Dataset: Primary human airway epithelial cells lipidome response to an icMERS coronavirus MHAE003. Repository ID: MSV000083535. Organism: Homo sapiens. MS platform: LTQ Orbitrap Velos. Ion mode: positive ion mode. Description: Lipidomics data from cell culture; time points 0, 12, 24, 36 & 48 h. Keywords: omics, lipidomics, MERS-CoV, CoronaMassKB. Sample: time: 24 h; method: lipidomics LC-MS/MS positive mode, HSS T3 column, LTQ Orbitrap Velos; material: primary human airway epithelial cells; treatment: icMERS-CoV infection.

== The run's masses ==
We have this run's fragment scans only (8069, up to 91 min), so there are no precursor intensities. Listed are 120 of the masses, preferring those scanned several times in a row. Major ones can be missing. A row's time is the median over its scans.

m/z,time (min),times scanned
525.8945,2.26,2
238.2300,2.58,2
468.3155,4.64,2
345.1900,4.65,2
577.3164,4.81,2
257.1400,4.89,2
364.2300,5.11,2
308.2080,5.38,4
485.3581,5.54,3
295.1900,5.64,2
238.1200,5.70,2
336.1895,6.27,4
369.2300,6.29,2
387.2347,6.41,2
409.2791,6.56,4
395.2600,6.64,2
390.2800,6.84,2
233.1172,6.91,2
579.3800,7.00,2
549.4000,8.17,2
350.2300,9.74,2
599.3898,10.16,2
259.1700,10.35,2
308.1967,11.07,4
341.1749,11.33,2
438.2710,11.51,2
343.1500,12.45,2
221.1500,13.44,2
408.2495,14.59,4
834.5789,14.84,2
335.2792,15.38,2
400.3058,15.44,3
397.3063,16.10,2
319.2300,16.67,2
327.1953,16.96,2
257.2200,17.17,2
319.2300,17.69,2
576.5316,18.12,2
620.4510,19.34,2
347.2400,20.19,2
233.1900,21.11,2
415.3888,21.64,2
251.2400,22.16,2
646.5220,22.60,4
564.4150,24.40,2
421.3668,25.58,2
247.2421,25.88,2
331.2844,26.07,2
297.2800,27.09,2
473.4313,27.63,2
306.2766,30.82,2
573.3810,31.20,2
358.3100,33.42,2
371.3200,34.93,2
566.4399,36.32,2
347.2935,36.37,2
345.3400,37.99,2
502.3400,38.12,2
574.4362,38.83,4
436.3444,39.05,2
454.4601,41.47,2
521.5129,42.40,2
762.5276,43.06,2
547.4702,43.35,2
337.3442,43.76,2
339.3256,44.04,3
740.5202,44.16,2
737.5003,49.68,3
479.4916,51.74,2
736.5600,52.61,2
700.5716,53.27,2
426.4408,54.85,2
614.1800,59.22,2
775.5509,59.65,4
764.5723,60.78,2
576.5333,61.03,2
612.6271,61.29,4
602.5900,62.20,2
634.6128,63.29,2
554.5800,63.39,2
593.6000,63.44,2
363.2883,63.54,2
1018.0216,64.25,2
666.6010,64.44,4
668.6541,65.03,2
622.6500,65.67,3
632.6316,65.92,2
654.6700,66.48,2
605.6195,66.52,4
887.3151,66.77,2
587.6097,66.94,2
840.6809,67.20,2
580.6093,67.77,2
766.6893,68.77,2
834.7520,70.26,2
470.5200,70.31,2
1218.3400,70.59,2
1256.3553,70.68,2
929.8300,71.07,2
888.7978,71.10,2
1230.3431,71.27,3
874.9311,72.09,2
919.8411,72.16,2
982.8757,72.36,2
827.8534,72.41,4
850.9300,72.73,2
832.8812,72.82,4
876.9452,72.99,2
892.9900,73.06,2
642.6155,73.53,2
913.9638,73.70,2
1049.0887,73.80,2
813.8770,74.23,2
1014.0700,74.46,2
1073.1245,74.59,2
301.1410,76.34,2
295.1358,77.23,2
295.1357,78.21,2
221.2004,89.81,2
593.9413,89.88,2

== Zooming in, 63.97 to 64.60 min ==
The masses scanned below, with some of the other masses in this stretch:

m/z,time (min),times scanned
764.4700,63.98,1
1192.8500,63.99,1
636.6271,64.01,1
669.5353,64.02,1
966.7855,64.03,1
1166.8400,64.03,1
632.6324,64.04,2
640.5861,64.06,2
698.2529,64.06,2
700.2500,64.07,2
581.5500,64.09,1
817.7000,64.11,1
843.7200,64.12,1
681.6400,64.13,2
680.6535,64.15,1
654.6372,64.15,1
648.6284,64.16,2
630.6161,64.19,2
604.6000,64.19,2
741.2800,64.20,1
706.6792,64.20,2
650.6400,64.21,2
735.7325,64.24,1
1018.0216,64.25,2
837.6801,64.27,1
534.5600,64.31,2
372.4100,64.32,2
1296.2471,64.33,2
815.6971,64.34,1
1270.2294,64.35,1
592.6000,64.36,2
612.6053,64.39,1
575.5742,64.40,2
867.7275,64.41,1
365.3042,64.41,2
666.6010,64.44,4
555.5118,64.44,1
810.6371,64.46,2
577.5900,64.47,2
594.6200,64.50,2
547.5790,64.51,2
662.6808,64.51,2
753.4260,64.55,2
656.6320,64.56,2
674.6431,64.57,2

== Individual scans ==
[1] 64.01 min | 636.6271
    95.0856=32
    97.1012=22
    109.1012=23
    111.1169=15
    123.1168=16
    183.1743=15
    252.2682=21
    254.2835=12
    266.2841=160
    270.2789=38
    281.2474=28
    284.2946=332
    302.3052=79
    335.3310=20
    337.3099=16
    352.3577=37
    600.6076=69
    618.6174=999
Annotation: A weak lead: Cer 41:1;O2, C41H81NO3, [M+H]+. (p = 0.55).
Annotated peaks: 266.2841 C18H36N+; 284.2946 C18H38NO+; 302.3052 C18H40NO2+; 600.6076 C41H78NO+ (loss of 2 H2O); 618.6174 C41H80NO2+ (loss of H2O)

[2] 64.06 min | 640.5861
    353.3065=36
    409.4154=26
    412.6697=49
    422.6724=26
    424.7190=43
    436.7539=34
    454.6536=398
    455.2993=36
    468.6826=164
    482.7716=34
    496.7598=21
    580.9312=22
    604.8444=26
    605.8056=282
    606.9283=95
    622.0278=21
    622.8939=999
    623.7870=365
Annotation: Best ion formula, uncertain: C39H78NO5+. Much of the strong signal is not assigned to this ion.

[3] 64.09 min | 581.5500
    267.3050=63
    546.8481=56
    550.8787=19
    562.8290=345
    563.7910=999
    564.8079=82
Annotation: Best ion formula, uncertain: C37H73O4+. This scan alone may not settle the call.

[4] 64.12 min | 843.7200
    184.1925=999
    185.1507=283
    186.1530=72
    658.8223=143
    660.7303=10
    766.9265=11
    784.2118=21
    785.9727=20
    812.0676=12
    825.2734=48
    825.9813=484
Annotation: Best ion formula, uncertain: C49H98N2O6P+. The selected precursor is its M+2 isotope peak. (p = 0.52)

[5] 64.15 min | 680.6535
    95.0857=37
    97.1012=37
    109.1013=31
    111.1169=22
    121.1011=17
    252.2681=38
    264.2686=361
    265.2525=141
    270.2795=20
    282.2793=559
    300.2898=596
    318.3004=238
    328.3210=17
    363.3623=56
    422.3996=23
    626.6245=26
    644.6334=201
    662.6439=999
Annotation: A weak lead: Cer 43:1;O3, C43H85NO4, [M+H]+. (p = 0.53).
Annotated peaks: 264.2686 C18H34N+; 265.2525 C18H33O+; 282.2793 C18H36NO+; 300.2898 C18H38NO2+; 318.3004 C18H40NO3+; 363.3623 C25H47O+; 644.6334 C43H82NO2+ (loss of 2 H2O); 662.6439 C43H84NO3+ (loss of H2O)

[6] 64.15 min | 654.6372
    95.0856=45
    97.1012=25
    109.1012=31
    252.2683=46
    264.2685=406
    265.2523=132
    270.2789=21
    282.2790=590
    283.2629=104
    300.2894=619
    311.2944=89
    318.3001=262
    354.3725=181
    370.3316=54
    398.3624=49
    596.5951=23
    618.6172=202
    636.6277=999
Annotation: Probably Cer 41:0;O3, C41H83NO4, as [M+H]+. (p = 0.78).
Annotated peaks: 95.0856 C7H11+; 252.2683 C17H34N+; 264.2685 C18H34N+; 265.2523 C18H33O+; 282.2790 C18H36NO+; 283.2629 C18H35O2+; 300.2894 C18H38NO2+; 311.2944 C20H39O2+; 318.3001 C18H40NO3+; 354.3725 C23H48NO+; 370.3316 C22H44NO3+; 398.3624 C24H48NO3+; 618.6172 C41H80NO2+ (loss of 2 H2O); 636.6277 C41H82NO3+ (loss of H2O)

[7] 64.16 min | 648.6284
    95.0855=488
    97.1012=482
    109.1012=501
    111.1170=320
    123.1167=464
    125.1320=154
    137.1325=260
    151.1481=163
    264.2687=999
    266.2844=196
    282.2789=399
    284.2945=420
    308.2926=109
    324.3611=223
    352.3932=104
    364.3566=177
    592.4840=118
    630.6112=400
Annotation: Cer 18:1;O2/24:1, C42H81NO3, [M+H]+; ceramide by its class-specific fragments.
Annotated peaks: 95.0855 C7H11+; 97.1012 C7H13+; 109.1012 C8H13+; 111.1170 C8H15+; 123.1167 C9H15+; 125.1320 C9H17+; 137.1325 C10H17+; 151.1481 C11H19+; 264.2687 C18H34N+; 266.2844 C18H36N+; 282.2789 C18H36NO+; 284.2945 C18H38NO+; 308.2926 C20H38NO+; 324.3611 C22H46N+; 352.3932 C24H50N+; 364.3566 C24H46NO+

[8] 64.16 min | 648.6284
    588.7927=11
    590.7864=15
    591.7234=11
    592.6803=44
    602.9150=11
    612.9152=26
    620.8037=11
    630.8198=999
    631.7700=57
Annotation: The ion is C42H82NO3+. This scan alone may not settle the call. Much of the strong signal is not assigned to this ion.

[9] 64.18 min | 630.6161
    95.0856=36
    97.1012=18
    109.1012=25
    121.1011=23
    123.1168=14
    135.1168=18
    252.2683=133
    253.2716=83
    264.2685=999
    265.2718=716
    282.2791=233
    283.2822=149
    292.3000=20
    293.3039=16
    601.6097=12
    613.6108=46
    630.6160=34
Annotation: Appears at about the same time as scan 7, and the two masses fit one molecule, C42H81NO3, as [M+H]+ there and [M+H-H2O]+ here. The ion is then C42H80NO2+.
Annotated peaks: 252.2683 C17H34N+; 264.2685 C18H34N+; 282.2791 C18H36NO+; 630.6160 C42H80NO2+ (precursor)

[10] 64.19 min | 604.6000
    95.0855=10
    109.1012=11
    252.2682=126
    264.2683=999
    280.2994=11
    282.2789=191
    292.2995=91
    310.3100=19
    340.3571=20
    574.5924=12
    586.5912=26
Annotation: Cer 18:1;O2/22:0, C40H79NO3, [M+H-H2O]+; ceramide by its class-specific fragments.
Annotated peaks: 252.2682 C17H34N+; 264.2683 C18H34N+; 282.2789 C18H36NO+; 292.2995 C20H38N+

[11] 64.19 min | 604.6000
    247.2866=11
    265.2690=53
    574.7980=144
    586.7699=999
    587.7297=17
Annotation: The ion is C40H78NO2+. This scan alone may not settle the call. Much of the strong signal is not assigned to this ion.

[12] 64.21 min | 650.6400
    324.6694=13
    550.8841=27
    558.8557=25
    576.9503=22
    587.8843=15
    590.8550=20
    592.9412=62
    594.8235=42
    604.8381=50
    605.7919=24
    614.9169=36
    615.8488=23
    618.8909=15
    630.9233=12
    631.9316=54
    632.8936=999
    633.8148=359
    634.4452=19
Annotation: The ion is C42H84NO3+. This scan alone may not settle the call.

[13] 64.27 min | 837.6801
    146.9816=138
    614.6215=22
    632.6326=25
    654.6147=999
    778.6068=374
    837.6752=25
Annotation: Probably SM 42:1;O2, C47H95N2O6P, as [M+Na]+. (p = 0.83).
Annotated peaks: 146.9816 C2H5NaO4P+; 778.6068 C44H86NNaO6P+ (loss of C3H9N); 837.6752 C47H95N2NaO6P+ (precursor)

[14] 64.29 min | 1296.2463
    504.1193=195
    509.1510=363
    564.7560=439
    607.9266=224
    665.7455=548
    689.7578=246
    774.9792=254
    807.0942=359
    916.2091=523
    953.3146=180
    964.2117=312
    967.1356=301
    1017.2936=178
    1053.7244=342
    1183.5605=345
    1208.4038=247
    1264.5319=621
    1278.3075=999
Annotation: Best ion formula, uncertain: C84H163N2O6+. Another ion of the same compound would help confirm this. Much of the strong signal is not assigned to this ion.

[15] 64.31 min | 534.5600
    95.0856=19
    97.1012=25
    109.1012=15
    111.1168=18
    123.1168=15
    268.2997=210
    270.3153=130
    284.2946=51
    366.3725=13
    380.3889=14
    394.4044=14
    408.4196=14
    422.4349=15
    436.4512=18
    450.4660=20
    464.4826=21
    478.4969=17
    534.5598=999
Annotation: Ion C36H72NO+, likely [M+H]+ of C36H71NO; structure open. (p = 1.00). Likely class: Fatty Acyls.
Annotated peaks: 95.0856 C7H11+; 97.1012 C7H13+; 109.1012 C8H13+; 111.1168 C8H15+; 123.1168 C9H15+; 268.2997 C18H38N+; 270.3153 C18H40N+; 284.2946 C18H38NO+; 366.3725 C24H48NO+; 380.3889 C25H50NO+; 394.4044 C26H52NO+; 408.4196 C27H54NO+; 422.4349 C28H56NO+; 436.4512 C29H58NO+ (loss of C7H14); 450.4660 C30H60NO+ (loss of C6H12); 464.4826 C31H62NO+ (loss of C5H10); 478.4969 C32H64NO+ (loss of C4H8); 534.5598 C36H72NO+ (precursor)
Structure candidates for C36H71NO [M+H]+, most likely first: N-[(Z)-octadec-9-enyl]octadecanamide, CCCCCCCCC=CCCCCCCCCNC(=O)CCCCCCCCCCCCCCCCC (44%); other (56%)

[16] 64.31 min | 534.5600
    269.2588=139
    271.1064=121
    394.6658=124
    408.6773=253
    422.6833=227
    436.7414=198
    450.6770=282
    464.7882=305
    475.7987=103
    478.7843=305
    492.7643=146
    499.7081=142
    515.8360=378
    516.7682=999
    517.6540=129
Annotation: The ion is C36H72NO+. This scan alone may not settle the call.

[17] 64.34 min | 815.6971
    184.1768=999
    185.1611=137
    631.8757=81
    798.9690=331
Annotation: Best ion formula, uncertain: C47H96N2O6P+. Much of the strong signal is not assigned to this ion.

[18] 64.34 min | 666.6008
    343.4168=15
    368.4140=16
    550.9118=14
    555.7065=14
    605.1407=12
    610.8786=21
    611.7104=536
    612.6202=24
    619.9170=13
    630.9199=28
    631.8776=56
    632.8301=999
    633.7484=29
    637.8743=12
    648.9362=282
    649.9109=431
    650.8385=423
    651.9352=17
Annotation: The ion is C41H80NO5+. This scan alone may not settle the call. Much of the strong signal is not assigned to this ion.

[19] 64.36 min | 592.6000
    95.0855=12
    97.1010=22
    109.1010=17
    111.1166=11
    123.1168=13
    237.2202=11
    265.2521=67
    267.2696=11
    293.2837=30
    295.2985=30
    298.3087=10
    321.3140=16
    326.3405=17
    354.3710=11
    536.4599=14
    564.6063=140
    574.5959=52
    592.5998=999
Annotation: Ion C39H78NO2+, likely [M+H]+ of C39H77NO2; structure open. (p = 0.72).
Annotated peaks: 95.0855 C7H11+; 97.1010 C7H13+; 109.1010 C8H13+; 111.1166 C8H15+; 123.1168 C9H15+; 237.2202 C16H29O+; 265.2521 C18H33O+; 267.2696 C18H35O+; 293.2837 C20H37O+; 295.2985 C20H39O+; 298.3087 C19H40NO+; 321.3140 C22H41O+; 326.3405 C21H44NO+; 354.3710 C23H48NO+; 564.6063 C38H78NO+ (loss of CO); 574.5959 C39H76NO+ (loss of H2O); 592.5998 C39H78NO2+ (precursor)

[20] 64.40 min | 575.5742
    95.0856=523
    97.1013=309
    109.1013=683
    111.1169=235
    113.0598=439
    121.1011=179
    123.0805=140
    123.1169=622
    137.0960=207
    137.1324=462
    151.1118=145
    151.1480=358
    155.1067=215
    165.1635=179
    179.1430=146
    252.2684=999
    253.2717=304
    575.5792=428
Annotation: Best ion formula, uncertain: C39H75O2+. (p = 0.56).
Annotated peaks: 95.0856 C7H11+; 97.1013 C7H13+; 109.1013 C8H13+; 111.1169 C8H15+; 113.0598 C6H9O2+; 121.1011 C9H13+; 123.0805 C8H11O+; 123.1169 C9H15+; 137.0960 C9H13O+; 137.1324 C10H17+; 151.1118 C10H15O+; 151.1480 C11H19+; 155.1067 C9H15O2+; 165.1635 C12H21+; 179.1430 C12H19O+; 575.5792 C39H75O2+ (precursor)

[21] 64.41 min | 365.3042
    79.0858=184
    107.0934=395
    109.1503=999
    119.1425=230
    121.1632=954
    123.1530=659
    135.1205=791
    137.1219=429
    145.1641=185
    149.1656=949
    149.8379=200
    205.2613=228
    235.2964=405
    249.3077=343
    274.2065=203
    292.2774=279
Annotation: The ion is C23H41O3+. This scan alone may not settle the call. Much of the strong signal is not assigned to this ion.

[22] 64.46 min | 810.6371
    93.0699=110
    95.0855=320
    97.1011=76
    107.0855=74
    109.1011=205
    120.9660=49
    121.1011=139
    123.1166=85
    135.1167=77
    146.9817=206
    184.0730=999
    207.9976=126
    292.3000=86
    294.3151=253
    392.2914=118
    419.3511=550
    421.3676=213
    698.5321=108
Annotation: Ion C47H89NO7P+, likely [M+H]+ of C47H88NO7P; structure open. (p = 0.94). Likely class: Glycerophospholipids.
Annotated peaks: 93.0699 C7H9+; 95.0855 C7H11+; 97.1011 C7H13+; 107.0855 C8H11+; 109.1011 C8H13+; 121.1011 C9H13+; 123.1166 C9H15+; 135.1167 C10H15+; 184.0730 C5H15NO4P+; 292.3000 C20H38N+; 294.3151 C20H40N+; 392.2914 C20H43NO4P+; 419.3511 C27H47O3+; 421.3676 C27H49O3+

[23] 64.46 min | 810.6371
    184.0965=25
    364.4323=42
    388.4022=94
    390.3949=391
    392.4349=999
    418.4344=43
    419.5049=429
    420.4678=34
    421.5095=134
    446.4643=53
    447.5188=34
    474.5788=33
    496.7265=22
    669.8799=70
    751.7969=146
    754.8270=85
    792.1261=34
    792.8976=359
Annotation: The ion is C47H89NO7P+. This scan alone may not settle the call. Much of the strong signal is not assigned to this ion.

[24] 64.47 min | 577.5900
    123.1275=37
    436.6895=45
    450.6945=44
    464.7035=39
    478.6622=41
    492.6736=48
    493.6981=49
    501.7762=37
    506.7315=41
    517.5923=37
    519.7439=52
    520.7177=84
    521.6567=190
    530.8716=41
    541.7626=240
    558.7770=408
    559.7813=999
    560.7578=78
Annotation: Best ion formula, uncertain: C39H77O2+. This scan alone may not settle the call.

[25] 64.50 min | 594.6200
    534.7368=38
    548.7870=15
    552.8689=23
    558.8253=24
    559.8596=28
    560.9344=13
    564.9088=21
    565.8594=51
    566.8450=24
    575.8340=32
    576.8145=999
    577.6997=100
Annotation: Likely inorganic or metal-containing ion. (p = 0.80)

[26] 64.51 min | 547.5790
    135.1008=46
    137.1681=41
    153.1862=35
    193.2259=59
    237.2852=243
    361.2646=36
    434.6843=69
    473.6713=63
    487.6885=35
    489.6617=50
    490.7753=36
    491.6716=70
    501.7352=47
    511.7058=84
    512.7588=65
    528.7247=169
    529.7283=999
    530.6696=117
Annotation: Best ion formula, uncertain: C38H75O+. This scan alone may not settle the call.

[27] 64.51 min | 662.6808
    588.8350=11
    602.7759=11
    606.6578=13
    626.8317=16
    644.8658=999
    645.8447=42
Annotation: Likely inorganic or metal-containing ion. This scan alone may not settle the call. (p = 0.78)

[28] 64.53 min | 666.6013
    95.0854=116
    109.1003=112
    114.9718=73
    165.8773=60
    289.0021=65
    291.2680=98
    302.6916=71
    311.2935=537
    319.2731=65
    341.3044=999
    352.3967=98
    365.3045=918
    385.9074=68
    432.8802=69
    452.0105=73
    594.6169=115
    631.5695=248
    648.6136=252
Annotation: Level 3: DG 18:0_20:2 | C41H76O5 | [M+NH4]+.
Annotated peaks: 95.0854 C7H11+; 109.1003 C8H13+; 291.2680 C20H35O+; 311.2935 C20H39O2+; 341.3044 C21H41O3+; 365.3045 C23H41O3+; 594.6169 C39H80NO2+ (loss of C2O3); 631.5695 C41H75O4+ (loss of H2O + NH3)

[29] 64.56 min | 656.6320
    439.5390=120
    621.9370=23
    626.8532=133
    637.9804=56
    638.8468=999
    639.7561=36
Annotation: Best ion formula, uncertain: C44H82NO2+. This scan alone may not settle the call. Much of the strong signal is not assigned to this ion.

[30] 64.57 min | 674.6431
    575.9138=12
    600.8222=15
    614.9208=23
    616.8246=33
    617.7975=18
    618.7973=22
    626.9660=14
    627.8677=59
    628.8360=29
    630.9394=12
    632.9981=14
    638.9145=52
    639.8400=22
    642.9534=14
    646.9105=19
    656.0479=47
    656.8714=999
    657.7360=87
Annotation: The ion is C44H84NO3+. This scan alone may not settle the call.

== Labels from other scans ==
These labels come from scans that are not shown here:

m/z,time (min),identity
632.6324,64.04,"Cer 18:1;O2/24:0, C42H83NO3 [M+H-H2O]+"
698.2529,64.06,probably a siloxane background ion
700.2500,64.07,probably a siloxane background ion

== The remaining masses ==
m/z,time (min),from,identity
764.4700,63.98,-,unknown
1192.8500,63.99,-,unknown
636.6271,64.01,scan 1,"tentatively Cer 41:1;O2, C41H81NO3 [M+H]+"
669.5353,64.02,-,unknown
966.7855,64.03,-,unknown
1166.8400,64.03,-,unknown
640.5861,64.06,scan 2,tentatively C39H78NO5+ (the spectrum may be mixed)
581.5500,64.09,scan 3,tentatively C37H73O4+
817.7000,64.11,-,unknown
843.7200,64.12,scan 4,perhaps an isotope peak of C49H98N2O6P+
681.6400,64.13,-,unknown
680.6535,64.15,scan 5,"tentatively Cer 43:1;O3, C43H85NO4 [M+H]+"
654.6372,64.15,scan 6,"likely Cer 41:0;O3, C41H83NO4 [M+H]+"
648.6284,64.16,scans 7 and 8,"Cer 18:1;O2/24:1, C42H81NO3 [M+H]+"
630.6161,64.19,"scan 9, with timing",probably [M+H-H2O]+ of the molecule that gives 648.6284 (Cer 18:1;O2/24:1)
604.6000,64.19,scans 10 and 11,"Cer 18:1;O2/22:0, C40H79NO3 [M+H-H2O]+"
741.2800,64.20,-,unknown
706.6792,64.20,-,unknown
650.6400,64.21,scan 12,probably C42H84NO3+
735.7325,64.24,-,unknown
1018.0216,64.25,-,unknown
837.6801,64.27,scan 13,"likely SM 42:1;O2, C47H95N2O6P [M+Na]+"
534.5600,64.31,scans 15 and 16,probably C36H71NO [M+H]+
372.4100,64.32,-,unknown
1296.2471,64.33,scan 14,tentatively C84H163N2O6+ (the spectrum may be mixed)
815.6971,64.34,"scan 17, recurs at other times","tentatively C47H96N2O6P+ (the spectrum may be mixed) (perhaps background, or a peak's tail)"
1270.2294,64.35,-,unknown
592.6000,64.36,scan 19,probably C39H77NO2 [M+H]+
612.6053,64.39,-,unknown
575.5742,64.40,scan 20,tentatively C39H75O2+
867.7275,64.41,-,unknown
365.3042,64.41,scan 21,probably C23H41O3+ (the spectrum may be mixed)
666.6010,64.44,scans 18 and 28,"DG 18:0_20:2, C41H76O5 [M+NH4]+"
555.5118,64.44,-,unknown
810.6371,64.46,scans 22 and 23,probably C47H88NO7P [M+H]+
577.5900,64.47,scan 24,tentatively C39H77O2+
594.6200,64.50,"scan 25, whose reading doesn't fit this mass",unknown
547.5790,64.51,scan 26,tentatively C38H75O+
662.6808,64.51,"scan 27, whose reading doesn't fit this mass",unknown
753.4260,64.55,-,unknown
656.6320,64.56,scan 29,tentatively C44H82NO2+ (the spectrum may be mixed)
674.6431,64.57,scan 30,probably C44H84NO3+

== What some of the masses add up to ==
- At 64.16 min, 2 masses probably come from one molecule, Cer 18:1;O2/24:1 (C42H81NO3): 648.6284 [M+H]+ and 630.6161 [M+H-H2O]+.